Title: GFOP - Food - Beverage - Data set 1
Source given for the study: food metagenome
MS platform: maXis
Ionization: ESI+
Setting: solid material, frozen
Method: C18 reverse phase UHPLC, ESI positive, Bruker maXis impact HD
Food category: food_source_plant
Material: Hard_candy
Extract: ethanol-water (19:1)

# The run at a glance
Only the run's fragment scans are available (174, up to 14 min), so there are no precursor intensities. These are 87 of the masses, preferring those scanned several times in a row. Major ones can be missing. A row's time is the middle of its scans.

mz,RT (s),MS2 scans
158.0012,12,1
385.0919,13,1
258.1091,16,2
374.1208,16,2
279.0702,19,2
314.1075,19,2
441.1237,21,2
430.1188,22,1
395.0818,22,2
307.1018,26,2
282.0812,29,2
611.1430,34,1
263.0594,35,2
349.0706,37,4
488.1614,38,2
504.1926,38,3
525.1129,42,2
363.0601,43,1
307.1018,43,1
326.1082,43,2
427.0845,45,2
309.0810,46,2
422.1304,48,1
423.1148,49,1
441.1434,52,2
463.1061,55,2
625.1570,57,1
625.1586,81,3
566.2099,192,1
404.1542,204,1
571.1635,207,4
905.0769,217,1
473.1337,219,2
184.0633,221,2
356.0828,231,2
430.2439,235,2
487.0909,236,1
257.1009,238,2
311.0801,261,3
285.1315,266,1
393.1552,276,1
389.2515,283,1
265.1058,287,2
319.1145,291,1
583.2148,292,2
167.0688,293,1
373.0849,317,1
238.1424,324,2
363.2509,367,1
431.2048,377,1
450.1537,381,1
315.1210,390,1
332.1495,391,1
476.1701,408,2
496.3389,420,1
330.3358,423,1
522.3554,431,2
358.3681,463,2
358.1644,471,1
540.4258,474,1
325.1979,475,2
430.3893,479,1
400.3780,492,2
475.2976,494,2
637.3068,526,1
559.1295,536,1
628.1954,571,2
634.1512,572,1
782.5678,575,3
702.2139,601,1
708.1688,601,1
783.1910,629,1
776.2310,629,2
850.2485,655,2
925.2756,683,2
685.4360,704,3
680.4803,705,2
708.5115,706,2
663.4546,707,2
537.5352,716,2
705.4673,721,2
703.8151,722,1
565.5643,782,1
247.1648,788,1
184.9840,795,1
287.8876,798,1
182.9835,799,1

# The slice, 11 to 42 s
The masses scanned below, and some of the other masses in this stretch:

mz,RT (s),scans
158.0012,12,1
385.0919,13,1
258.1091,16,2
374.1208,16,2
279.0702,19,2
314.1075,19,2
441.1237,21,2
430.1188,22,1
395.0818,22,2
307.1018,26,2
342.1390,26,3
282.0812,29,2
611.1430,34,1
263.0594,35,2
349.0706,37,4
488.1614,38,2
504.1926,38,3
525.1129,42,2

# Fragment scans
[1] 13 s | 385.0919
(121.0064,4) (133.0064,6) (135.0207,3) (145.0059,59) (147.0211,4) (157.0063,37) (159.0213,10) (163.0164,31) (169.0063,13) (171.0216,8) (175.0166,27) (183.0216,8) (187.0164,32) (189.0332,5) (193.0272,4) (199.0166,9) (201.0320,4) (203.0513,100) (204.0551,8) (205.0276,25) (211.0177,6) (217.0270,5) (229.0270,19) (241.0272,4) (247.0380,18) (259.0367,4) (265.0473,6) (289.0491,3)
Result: Losses from the precursor: C6H12O6 to 205.0276. Ranked ion formulas (unconfirmed): C12H21N2O10S+ 0.16. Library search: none.

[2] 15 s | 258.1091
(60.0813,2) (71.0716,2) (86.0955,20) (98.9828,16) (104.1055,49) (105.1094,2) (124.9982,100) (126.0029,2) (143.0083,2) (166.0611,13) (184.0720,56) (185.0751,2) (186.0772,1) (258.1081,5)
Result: Best ion formula, uncertain: C8H21NO6P+. A better scan would help confirm this. Much of the strong signal is not assigned to this ion.

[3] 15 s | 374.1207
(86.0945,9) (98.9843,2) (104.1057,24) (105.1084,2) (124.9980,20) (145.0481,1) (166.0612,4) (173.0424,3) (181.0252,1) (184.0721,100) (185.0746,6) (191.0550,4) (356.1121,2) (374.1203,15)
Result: No formula scored well. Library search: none.

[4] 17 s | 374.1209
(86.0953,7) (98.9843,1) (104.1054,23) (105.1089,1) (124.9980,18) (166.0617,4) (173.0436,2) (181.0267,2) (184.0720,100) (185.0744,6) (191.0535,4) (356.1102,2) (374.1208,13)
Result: Best ion formula, uncertain: C12H25NO10P+. Likely class: Glycerophospholipids.

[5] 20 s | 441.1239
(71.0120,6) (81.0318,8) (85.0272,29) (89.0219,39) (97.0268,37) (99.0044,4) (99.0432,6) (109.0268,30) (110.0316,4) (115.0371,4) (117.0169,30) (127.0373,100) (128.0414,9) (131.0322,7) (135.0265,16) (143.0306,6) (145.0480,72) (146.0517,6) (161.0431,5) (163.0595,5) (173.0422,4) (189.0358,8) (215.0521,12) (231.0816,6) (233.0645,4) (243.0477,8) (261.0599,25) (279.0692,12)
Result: Losses from the precursor: C6H10O5 to 279.0692, C6H12O6 to 261.0599, C12H20O10 to 117.0169. By mass alone: 71.0120 C3H3O2+. No formula scored well. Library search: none.

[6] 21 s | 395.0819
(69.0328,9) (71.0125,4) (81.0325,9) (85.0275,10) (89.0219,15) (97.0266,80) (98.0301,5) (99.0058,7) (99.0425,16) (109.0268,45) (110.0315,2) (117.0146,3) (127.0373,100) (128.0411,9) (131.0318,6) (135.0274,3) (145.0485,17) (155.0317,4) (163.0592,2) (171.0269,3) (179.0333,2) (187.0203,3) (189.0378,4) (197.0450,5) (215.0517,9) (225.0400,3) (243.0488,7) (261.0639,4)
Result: Ranked ion formulas (unconfirmed): C19H15N4O4S+ 0.09. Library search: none.

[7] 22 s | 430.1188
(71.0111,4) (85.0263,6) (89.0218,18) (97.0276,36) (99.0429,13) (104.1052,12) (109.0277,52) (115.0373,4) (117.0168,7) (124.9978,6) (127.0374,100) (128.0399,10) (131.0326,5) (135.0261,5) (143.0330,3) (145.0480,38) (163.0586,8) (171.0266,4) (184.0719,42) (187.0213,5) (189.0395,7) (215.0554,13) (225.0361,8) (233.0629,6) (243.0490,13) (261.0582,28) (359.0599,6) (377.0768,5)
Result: No formula scored well. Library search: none.

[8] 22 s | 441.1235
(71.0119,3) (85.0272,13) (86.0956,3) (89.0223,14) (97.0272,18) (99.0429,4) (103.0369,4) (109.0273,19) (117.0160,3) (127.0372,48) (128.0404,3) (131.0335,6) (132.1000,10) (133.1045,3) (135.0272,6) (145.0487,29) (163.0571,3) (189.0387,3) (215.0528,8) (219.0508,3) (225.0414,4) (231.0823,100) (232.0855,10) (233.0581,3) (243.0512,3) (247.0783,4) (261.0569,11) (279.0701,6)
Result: By mass alone: 89.0223 C3H5O3+. Ranked ion formulas (unconfirmed): C21H21N4O5S+ 0.13. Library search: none.

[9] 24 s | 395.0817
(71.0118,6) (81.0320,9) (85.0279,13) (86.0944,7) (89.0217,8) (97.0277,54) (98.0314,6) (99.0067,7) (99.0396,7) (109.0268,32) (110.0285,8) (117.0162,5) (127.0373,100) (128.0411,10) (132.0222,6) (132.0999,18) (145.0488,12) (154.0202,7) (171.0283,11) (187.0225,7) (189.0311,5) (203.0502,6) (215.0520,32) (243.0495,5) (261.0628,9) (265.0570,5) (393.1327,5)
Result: By mass alone: 85.0279 C4H5O2+, 71.0118 C3H3O2+. No formula scored well. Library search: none.

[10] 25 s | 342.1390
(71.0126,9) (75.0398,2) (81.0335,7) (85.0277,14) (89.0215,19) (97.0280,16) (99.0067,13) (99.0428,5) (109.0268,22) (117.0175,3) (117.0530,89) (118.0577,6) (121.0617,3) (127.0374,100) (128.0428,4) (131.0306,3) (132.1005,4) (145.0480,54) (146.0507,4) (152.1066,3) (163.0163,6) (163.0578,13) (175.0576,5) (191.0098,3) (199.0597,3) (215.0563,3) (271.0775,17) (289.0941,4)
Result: By mass alone: 85.0277 C4H5O2+, 71.0126 C3H3O2+. No formula scored well. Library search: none.

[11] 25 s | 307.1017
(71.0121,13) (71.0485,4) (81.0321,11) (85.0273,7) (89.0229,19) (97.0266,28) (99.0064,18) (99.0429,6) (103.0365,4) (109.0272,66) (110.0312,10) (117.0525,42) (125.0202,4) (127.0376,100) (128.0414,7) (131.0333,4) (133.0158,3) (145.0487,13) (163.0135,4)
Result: Composition C12H19O9+; not identified further. A better scan would help confirm this.

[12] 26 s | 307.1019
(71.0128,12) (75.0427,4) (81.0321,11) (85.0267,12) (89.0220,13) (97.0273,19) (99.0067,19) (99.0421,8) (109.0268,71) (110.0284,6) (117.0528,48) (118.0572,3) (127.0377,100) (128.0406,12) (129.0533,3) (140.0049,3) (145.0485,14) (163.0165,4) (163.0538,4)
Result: Composition C12H19O9+; not identified further. A better scan would help confirm this.

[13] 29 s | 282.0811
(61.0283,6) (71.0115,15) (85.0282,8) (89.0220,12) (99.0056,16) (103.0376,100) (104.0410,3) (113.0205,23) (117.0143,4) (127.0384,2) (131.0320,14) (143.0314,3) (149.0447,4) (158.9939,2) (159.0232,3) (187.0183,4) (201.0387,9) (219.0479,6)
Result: By mass alone: 85.0282 C4H5O2+, 61.0283 C2H5O2+. No formula scored well. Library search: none.

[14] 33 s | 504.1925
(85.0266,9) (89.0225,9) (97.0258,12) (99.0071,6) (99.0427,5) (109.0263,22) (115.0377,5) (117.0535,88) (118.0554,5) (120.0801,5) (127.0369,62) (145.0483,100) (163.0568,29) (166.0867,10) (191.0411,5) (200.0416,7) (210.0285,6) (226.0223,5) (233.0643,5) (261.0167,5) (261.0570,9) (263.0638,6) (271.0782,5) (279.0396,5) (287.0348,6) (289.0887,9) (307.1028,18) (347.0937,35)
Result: Best ion formula, uncertain: C18H34NO15+. The call may need more than this one scan.

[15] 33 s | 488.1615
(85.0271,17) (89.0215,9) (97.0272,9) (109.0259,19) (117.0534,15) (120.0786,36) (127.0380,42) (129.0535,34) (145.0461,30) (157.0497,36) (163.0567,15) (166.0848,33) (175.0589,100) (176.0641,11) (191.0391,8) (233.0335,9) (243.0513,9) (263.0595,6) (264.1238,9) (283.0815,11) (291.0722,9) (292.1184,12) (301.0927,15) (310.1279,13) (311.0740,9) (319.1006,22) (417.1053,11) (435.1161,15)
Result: Best ion formula, uncertain: C17H30NO15+.
Fragment ions:
m/z 435.1161 C17H23O13+ loss of 2 H2O + NH3
m/z 417.1053 C17H21O12+
m/z 319.1006 C13H19O9+
m/z 310.1279 C15H20NO6+
m/z 292.1184 C15H18NO5+
m/z 291.0722 C11H15O9+
m/z 264.1238 C14H18NO4+
m/z 263.0595 C6H15O11+
m/z 243.0513 C10H11O7+
m/z 175.0589 C7H11O5+
m/z 157.0497 C7H9O4+
m/z 127.0380 C6H7O3+

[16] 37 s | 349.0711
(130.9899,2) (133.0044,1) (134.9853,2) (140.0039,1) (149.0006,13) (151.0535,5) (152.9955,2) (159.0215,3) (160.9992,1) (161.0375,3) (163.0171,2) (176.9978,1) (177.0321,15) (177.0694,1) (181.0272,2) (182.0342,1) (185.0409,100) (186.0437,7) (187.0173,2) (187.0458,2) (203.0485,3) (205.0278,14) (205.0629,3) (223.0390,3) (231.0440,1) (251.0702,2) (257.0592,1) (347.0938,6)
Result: No formula scored well. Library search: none.

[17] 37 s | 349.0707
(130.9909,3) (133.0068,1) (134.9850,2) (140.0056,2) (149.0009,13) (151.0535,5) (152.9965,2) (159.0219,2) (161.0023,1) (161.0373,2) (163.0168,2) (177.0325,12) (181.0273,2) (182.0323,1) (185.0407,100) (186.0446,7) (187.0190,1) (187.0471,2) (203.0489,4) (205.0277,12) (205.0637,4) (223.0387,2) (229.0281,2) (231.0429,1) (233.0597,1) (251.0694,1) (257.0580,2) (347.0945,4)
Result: Ranked ion formulas (unconfirmed): C12H17N2O8S+ 0.28. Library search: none.

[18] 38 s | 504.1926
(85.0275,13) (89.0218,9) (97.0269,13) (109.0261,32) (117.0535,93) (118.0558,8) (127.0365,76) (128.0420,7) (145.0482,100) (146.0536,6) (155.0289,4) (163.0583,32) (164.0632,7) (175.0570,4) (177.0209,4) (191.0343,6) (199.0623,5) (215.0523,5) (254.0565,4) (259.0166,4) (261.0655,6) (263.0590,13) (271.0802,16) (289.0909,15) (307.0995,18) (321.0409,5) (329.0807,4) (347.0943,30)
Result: Ranked ion formulas (unconfirmed): C26H29F3N3O2S+ 0.59. Top candidate: [M+H]+ of C26H28F3N3O2S. If C26H29F3N3O2S+: fragments: 145.0482 C7H10FS+, 127.0365 C4H6F3O+, 109.0261 C4H4F3+, 85.0275 C4H5O2+. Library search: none.

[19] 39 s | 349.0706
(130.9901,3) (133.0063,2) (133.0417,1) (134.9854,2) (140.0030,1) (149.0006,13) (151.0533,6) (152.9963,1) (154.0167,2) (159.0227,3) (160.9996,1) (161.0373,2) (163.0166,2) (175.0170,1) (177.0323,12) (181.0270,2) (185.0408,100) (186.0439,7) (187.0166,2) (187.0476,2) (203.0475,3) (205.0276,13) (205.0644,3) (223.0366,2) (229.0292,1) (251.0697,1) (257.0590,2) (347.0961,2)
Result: Ranked ion formulas (unconfirmed): C12H17N2O8S+ 0.45. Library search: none.

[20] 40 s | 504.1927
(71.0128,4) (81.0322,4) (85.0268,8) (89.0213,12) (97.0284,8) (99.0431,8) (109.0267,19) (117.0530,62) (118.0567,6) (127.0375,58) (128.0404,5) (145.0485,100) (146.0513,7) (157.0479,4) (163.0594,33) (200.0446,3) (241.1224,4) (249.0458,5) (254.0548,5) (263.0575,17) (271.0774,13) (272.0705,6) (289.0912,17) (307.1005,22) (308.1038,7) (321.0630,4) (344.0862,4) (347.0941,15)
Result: Best ion formula, uncertain: C18H34NO15+. The call may need more than this one scan.

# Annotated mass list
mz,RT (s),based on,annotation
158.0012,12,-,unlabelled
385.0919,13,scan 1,unlabelled
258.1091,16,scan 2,tentatively C8H21NO6P+ (the spectrum may be mixed)
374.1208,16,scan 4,tentatively C12H25NO10P+
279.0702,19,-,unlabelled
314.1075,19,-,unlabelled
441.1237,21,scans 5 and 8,unlabelled
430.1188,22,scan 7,unlabelled
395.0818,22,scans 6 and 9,unlabelled
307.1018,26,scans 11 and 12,probably C12H19O9+
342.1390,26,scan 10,unlabelled
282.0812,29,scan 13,unlabelled
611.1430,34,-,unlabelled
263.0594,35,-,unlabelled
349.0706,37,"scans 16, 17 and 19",unlabelled
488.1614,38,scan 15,tentatively C17H30NO15+
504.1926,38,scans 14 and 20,tentatively C18H34NO15+
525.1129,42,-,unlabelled